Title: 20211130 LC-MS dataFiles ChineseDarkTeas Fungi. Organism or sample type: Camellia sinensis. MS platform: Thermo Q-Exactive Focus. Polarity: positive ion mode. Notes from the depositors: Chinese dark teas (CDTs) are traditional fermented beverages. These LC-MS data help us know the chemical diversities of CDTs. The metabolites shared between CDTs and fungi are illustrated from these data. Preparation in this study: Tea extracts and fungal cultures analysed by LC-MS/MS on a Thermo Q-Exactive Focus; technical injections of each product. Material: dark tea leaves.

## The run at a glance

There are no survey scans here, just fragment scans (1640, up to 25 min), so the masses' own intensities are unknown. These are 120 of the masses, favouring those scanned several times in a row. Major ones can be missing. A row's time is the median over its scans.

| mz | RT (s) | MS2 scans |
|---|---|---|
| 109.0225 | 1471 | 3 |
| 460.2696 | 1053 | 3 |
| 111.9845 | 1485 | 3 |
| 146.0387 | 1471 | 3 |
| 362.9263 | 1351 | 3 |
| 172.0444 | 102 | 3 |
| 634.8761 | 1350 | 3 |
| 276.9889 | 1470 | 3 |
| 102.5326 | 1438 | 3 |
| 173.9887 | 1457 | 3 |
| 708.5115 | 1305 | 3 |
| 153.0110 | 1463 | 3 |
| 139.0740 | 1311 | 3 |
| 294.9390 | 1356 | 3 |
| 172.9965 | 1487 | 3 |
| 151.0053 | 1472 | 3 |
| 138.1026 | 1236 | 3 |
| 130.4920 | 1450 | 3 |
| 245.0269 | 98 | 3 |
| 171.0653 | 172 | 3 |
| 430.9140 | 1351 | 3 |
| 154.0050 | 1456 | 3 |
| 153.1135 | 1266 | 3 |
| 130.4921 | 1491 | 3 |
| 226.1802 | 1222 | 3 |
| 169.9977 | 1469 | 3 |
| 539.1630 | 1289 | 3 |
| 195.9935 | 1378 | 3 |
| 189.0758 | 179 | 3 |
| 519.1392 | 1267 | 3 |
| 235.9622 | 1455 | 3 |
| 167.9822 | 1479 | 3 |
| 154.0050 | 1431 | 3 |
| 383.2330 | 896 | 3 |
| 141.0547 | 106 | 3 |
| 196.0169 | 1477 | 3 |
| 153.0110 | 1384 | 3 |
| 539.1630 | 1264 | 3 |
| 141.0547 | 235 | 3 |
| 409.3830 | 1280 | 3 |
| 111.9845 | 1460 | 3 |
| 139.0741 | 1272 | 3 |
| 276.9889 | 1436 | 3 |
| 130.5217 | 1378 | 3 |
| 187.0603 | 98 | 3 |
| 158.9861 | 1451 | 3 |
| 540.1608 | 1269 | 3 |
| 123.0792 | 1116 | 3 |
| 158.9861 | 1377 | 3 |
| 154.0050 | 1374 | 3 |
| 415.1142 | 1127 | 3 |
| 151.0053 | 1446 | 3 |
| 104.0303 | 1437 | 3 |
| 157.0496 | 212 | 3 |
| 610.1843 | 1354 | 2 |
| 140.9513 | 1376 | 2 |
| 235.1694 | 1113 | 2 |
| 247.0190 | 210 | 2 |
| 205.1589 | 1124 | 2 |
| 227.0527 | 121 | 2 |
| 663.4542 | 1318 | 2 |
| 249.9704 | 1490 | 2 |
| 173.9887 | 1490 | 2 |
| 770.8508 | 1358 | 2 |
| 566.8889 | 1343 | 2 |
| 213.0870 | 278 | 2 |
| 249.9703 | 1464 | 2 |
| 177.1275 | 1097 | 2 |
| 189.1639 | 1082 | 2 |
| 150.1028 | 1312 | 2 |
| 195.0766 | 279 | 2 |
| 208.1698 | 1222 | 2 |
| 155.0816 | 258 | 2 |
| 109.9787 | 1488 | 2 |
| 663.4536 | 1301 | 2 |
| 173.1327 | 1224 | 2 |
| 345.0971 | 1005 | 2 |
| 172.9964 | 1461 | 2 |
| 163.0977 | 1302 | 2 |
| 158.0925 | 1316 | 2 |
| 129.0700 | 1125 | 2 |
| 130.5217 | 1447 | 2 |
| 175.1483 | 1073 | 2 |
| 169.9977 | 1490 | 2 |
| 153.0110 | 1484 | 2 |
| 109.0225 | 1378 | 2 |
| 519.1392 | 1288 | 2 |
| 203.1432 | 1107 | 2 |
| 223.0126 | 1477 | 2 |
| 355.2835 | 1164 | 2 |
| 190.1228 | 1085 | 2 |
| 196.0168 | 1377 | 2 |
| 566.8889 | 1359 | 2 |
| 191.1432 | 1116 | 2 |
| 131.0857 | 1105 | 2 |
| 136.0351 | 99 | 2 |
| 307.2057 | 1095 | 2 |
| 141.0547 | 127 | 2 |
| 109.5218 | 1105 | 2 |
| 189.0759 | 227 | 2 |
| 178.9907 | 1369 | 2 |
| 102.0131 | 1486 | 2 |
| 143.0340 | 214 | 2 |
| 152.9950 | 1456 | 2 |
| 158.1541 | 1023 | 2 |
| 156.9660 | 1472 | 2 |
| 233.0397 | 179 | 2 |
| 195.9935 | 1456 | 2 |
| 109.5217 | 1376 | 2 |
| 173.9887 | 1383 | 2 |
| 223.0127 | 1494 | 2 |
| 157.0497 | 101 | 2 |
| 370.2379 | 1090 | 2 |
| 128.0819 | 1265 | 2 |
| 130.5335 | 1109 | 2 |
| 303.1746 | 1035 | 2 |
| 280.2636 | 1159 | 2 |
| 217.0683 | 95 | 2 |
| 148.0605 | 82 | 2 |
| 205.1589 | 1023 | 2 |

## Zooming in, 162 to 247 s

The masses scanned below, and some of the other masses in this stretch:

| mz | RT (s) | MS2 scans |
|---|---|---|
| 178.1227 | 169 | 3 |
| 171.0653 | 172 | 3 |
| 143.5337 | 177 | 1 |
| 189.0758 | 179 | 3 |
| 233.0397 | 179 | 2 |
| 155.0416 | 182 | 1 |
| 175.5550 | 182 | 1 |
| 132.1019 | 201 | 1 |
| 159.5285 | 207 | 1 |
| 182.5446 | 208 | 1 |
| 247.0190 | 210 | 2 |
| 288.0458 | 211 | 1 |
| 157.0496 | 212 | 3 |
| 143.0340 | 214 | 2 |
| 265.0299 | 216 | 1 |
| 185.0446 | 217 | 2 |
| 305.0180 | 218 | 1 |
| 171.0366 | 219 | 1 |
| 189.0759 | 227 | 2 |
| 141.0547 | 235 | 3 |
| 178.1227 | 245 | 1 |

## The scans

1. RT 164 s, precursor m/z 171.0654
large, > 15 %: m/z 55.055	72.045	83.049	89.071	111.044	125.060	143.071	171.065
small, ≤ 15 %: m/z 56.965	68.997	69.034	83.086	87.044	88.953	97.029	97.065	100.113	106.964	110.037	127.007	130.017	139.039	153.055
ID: Composition C8H11O4+; not identified further. Estimated probability 1.00.
Assigned peaks: 171.065: C8H11O4+ (precursor); 153.055: C8H9O3+ loss of H2O; 143.071: C7H11O3+ loss of CO; 139.039: C7H7O3+ loss of CH4O; 125.060: C7H9O2+ loss of CH2O2; 111.044: C6H7O2+ loss of C2H4O2; 97.065: C6H9O+ loss of C2H2O3; 97.029: C5H5O2+ loss of C3H6O2; 87.044: C4H7O2+ loss of C4H4O2; 83.086: C6H11+ loss of C2O4; 83.049: C5H7O+ loss of C3H4O3; 55.055: C4H7+ loss of C4H4O4

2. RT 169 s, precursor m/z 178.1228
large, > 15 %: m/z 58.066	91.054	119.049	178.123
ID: Composition C11H16NO+; not identified further. Estimated probability 1.00.
Chance of each structure for C11H16NO [M]+: (3-formylphenyl)methyl-trimethylazanium, C[N+](C)(C)Cc1cccc(C=O)c1 0.34; (2-formylphenyl)methyl-trimethylazanium, C[N+](C)(C)Cc1ccccc1C=O 0.27; trimethyl(phenacyl)azanium, C[N+](C)(C)CC(=O)c1ccccc1 0.16; (4-formylphenyl)methyl-trimethylazanium, C[N+](C)(C)Cc1ccc(C=O)cc1 0.04; none of these 0.19
Assigned peaks: 178.123: C11H16NO+ (precursor); 119.049: C8H7O+ loss of C3H9N; 91.054: C7H7+ loss of C4H9NO; 58.066: C3H8N+ loss of C8H8O

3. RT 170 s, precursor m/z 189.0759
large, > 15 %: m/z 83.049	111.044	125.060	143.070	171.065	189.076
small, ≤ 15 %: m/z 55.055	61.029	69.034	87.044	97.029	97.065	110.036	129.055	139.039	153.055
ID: C8H13O5+; most likely C8H12O5 as [M+H]+. No structure assigned. Estimated probability 0.98.
Assigned peaks: 189.076: C8H13O5+ (precursor); 171.065: C8H11O4+ loss of H2O; 153.055: C8H9O3+ loss of 2 H2O; 143.070: C7H11O3+ loss of CH2O2; 139.039: C7H7O3+; 129.055: C6H9O3+ loss of C2H4O2; 125.060: C7H9O2+ loss of CH2O2 + H2O; 111.044: C6H7O2+ loss of C2H6O3; 97.065: C6H9O+ loss of C2H4O4; 97.029: C5H5O2+ loss of C3H8O3; 87.044: C4H7O2+ loss of C4H6O3; 83.049: C5H7O+ loss of C3H6O4; 69.034: C4H5O+ loss of C4H8O4; 61.029: C2H5O2+ loss of C6H8O3; 55.055: C4H7+ loss of C4H6O5

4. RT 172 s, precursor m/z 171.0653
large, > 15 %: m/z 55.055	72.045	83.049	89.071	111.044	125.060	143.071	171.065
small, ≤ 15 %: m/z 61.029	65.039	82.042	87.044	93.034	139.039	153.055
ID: Composition C8H11O4+; not identified further. Estimated probability 1.00.
Assigned peaks: 171.065: C8H11O4+ (precursor); 143.071: C7H11O3+ loss of CO; 139.039: C7H7O3+ loss of CH4O; 125.060: C7H9O2+ loss of CH2O2; 111.044: C6H7O2+ loss of C2H4O2; 87.044: C4H7O2+ loss of C4H4O2; 83.049: C5H7O+ loss of C3H4O3; 55.055: C4H7+ loss of C4H4O4

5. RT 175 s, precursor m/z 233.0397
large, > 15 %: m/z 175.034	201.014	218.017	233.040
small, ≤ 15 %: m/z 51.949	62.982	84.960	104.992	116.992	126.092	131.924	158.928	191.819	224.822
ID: Elutes with scan 3, and the two masses fit one molecule, C8H12O5, as [M+H]+ there and [M+2Na-H]+ here. From this scan alone: Losses from the precursor: CH4O to 201.014. Formula candidates: C9H14O3PS+ 0.21. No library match.

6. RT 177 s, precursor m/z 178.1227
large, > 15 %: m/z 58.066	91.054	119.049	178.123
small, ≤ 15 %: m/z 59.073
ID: Composition C11H16NO+; not identified further. Estimated probability 1.00. Likely class: Benzene and substituted derivatives.
Chance of each structure for C11H16NO [M]+: (3-formylphenyl)methyl-trimethylazanium, C[N+](C)(C)Cc1cccc(C=O)c1 0.34; (2-formylphenyl)methyl-trimethylazanium, C[N+](C)(C)Cc1ccccc1C=O 0.27; trimethyl(phenacyl)azanium, C[N+](C)(C)CC(=O)c1ccccc1 0.16; (4-formylphenyl)methyl-trimethylazanium, C[N+](C)(C)Cc1ccc(C=O)cc1 0.04; none of these 0.19
Assigned peaks: 178.123: C11H16NO+ (precursor); 119.049: C8H7O+ loss of C3H9N; 91.054: C7H7+ loss of C4H9NO; 58.066: C3H8N+ loss of C8H8O

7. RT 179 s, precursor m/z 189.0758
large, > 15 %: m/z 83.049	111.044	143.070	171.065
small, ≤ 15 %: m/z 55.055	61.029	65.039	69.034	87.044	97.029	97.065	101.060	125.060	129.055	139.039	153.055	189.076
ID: C8H13O5+; most likely C8H12O5 as [M+H]+. No structure assigned. Estimated probability 0.98.
Assigned peaks: 189.076: C8H13O5+ (precursor); 171.065: C8H11O4+ loss of H2O; 153.055: C8H9O3+ loss of 2 H2O; 143.070: C7H11O3+ loss of CH2O2; 139.039: C7H7O3+; 129.055: C6H9O3+ loss of C2H4O2; 125.060: C7H9O2+ loss of CH2O2 + H2O; 111.044: C6H7O2+ loss of C2H6O3; 97.065: C6H9O+ loss of C2H4O4; 97.029: C5H5O2+ loss of C3H8O3; 87.044: C4H7O2+ loss of C4H6O3; 83.049: C5H7O+ loss of C3H6O4; 69.034: C4H5O+ loss of C4H8O4; 61.029: C2H5O2+ loss of C6H8O3; 55.055: C4H7+ loss of C4H6O5

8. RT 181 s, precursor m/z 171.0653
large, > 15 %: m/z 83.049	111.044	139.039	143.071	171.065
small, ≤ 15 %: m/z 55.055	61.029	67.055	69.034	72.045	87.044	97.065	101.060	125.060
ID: Composition C8H11O4+; not identified further. Estimated probability 1.00.
Assigned peaks: 171.065: C8H11O4+ (precursor); 143.071: C7H11O3+ loss of CO; 139.039: C7H7O3+ loss of CH4O; 125.060: C7H9O2+ loss of CH2O2; 111.044: C6H7O2+ loss of C2H4O2; 101.060: C5H9O2+ loss of C3H2O2; 87.044: C4H7O2+ loss of C4H4O2; 83.049: C5H7O+ loss of C3H4O3; 69.034: C4H5O+ loss of C4H6O3; 61.029: C2H5O2+ loss of C6H6O2; 55.055: C4H7+ loss of C4H4O4

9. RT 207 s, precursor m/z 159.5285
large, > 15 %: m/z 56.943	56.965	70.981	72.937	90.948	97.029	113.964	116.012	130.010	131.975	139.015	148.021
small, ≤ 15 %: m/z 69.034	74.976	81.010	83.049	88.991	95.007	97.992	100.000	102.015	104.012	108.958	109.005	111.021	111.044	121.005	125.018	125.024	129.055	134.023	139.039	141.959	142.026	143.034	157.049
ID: Formula: undetermined. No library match.

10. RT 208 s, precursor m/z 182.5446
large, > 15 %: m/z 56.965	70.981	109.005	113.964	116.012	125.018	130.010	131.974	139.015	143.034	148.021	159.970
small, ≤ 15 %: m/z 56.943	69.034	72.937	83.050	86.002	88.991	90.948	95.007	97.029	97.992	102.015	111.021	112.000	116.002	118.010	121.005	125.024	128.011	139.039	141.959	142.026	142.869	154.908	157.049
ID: Formula: undetermined. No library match.

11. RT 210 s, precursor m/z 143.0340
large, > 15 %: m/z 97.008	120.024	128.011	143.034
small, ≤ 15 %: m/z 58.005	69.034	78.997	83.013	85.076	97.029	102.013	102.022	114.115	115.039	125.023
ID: C6H7O4+; most likely C6H6O4 as [M+H]+. No structure assigned. Estimated probability 0.98.
Chance of each structure for C6H6O4 [M+H]+: 3-hydroxy-2-methoxypyran-4-one, COc1occc(=O)c1O 0.18; COc1c(O)occc1=O (in silico) 0.09; InChI=1/C6H6O4/c1-9-5-3-10-2-4(7)6(5)8/h2-3,7H,1H, COc1cocc(O)c1=O 0.04; none of these 0.69
Assigned peaks: 143.034: C6H7O4+ (precursor); 128.011: C5H4O4+•; 125.023: C6H5O3+ loss of H2O; 97.029: C5H5O2+ loss of CH2O2

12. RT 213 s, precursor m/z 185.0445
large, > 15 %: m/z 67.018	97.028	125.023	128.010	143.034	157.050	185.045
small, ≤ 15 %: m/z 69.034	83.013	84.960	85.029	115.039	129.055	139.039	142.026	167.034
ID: C8H9O5+; most likely C8H8O5 as [M+H]+. No structure assigned. Estimated probability 0.95.
Chance of each structure for C8H8O5 [M+H]+: methyl 4-methoxy-6-oxopyran-2-carboxylate, COC(=O)c1cc(OC)cc(=O)o1 0.06; 2-hydroxy-3,5-dimethoxycyclohexa-2,5-diene-1,4-dione, COC1=CC(=O)C(O)=C(OC)C1=O 0.04; methyl 5-methoxy-4-oxopyran-2-carboxylate, COC(=O)c1cc(=O)c(OC)co1 (in silico) 0.03; none of these 0.87
Assigned peaks: 185.045: C8H9O5+ (precursor); 157.050: C7H9O4+ loss of CO; 143.034: C6H7O4+ loss of C2H2O; 142.026: C6H6O4+•; 129.055: C6H9O3+ loss of C2O2; 128.010: C5H4O4+•; 125.023: C6H5O3+ loss of C2H4O2; 97.028: C5H5O2+ loss of C3H4O3; 69.034: C4H5O+ loss of C4H4O4; 67.018: C4H3O+ loss of C4H6O4

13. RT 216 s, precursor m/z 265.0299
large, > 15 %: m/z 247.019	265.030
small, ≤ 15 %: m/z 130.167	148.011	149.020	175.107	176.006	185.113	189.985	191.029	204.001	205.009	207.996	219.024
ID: Losses from the precursor: H2O to 247.019, CH2O2 to 219.024, C2H4O2 to 205.009, C2H2O3 to 191.029. Formula candidates: C10H14ClO4S+ 0.35. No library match.

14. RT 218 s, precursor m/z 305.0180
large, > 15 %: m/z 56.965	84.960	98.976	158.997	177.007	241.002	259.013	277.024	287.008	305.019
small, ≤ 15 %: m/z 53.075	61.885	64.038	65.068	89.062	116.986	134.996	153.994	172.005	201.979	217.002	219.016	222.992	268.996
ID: Losses from the precursor: H2O to 287.008, CO to 277.024, CH2O2 to 259.013, CH2O2 + H2O to 241.002. Formula: undetermined. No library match.

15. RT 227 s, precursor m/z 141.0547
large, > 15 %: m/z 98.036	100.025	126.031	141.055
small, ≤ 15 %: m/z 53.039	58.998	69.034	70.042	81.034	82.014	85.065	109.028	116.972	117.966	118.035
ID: Composition C7H9O3+; not identified further. Estimated probability 1.00.
Assigned peaks: 141.055: C7H9O3+ (precursor); 126.031: C6H6O3+•; 109.028: C6H5O2+ loss of CH4O; 81.034: C5H5O+ loss of C2H4O2; 69.034: C4H5O+ loss of C3H4O2; 53.039: C4H5+ loss of C3H4O3

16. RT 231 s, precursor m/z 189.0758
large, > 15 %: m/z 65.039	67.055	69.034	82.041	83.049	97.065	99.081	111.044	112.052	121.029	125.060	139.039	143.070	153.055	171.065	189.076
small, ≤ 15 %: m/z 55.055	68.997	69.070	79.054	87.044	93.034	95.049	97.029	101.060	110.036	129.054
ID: C8H13O5+; most likely C8H12O5 as [M+H]+. No structure assigned. Estimated probability 0.95.
Assigned peaks: 189.076: C8H13O5+ (precursor); 171.065: C8H11O4+ loss of H2O; 153.055: C8H9O3+ loss of 2 H2O; 143.070: C7H11O3+ loss of CH2O2; 139.039: C7H7O3+; 125.060: C7H9O2+ loss of CH2O2 + H2O; 121.029: C7H5O2+; 111.044: C6H7O2+ loss of C2H6O3; 99.081: C6H11O+ loss of C2H2O4; 97.065: C6H9O+ loss of C2H4O4; 93.034: C6H5O+; 83.049: C5H7O+ loss of C3H6O4; 79.054: C6H7+ loss of C2H6O5; 69.070: C5H9+ loss of C3H4O5; 69.034: C4H5O+ loss of C4H8O4; 68.997: C3HO2+ loss of C5H12O3; 67.055: C5H7+ loss of C3H6O5; 65.039: C5H5+ loss of C3H8O5; 55.055: C4H7+ loss of C4H6O5

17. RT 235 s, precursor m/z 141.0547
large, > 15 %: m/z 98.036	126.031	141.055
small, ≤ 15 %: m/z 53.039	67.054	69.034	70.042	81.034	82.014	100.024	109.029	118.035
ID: C7H9O3+; most likely C7H8O3 as [M+H]+. No structure assigned. Estimated probability 0.93.
Chance of each structure for C7H8O3 [M+H]+: 3-methoxy-5-methylpyran-4-one, COc1cocc(C)c1=O 0.13; 5-methoxy-2-methylpyran-4-one, COc1coc(C)cc1=O 0.03; none of these 0.84
Assigned peaks: 141.055: C7H9O3+ (precursor); 126.031: C6H6O3+•; 109.029: C6H5O2+ loss of CH4O; 81.034: C5H5O+ loss of C2H4O2; 69.034: C4H5O+ loss of C3H4O2; 53.039: C4H5+ loss of C3H4O3

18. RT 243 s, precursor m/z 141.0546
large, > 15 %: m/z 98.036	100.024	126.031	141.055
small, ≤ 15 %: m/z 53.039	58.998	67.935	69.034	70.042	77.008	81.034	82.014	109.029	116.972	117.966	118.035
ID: Composition C7H9O3+; not identified further. Estimated probability 1.00.
Assigned peaks: 141.055: C7H9O3+ (precursor); 126.031: C6H6O3+•; 109.029: C6H5O2+ loss of CH4O; 81.034: C5H5O+ loss of C2H4O2; 69.034: C4H5O+ loss of C3H4O2; 53.039: C4H5+ loss of C3H4O3

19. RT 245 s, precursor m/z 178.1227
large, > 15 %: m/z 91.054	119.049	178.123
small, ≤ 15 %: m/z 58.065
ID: C11H16NO+; most likely C11H15NO as [M+H]+. No structure assigned. Estimated probability 0.95.
Chance of each structure: trimethyl(phenacyl)azanium, C[N+](C)(C)CC(=O)c1ccccc1 as [M]+ 0.14; 4-(propylaminomethyl)benzaldehyde, CCCNCc1ccc(C=O)cc1 as [M+H]+ 0.04; none of these 0.82
Assigned peaks: 178.123: C11H16NO+ (precursor); 119.049: C8H7O+ loss of C3H9N; 91.054: C7H7+ loss of C4H9NO; 58.065: C3H8N+ loss of C8H8O

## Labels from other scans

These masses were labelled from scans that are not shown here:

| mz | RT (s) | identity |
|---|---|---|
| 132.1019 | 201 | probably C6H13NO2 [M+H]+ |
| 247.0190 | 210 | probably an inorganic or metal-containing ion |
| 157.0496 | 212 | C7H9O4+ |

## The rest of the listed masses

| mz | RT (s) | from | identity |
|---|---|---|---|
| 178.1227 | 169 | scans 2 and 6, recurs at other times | C11H16NO+ (perhaps background, or a peak's tail) |
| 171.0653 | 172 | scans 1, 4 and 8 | C8H11O4+ |
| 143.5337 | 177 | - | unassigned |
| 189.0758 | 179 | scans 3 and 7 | probably C8H12O5 [M+H]+ |
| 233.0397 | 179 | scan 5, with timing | probably [M+2Na-H]+ of the molecule that gives 189.0758 (C8H12O5) |
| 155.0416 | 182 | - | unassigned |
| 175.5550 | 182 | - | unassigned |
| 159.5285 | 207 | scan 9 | unassigned |
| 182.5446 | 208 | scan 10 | unassigned |
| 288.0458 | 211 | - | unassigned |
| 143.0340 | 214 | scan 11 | probably C6H6O4 [M+H]+ |
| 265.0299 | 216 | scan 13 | unassigned |
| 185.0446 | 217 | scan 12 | probably C8H8O5 [M+H]+ |
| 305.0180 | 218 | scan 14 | unassigned |
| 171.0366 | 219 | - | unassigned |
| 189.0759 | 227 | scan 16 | probably C8H12O5 [M+H]+ |
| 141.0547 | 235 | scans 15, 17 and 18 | probably C7H8O3 [M+H]+ |
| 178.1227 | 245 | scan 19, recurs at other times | probably C11H15NO [M+H]+ (perhaps background, or a peak's tail) |

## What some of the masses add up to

- At 179 s, 2 masses probably come from one molecule, C8H12O5: 189.0758 [M+H]+ and 233.0397 [M+2Na-H]+.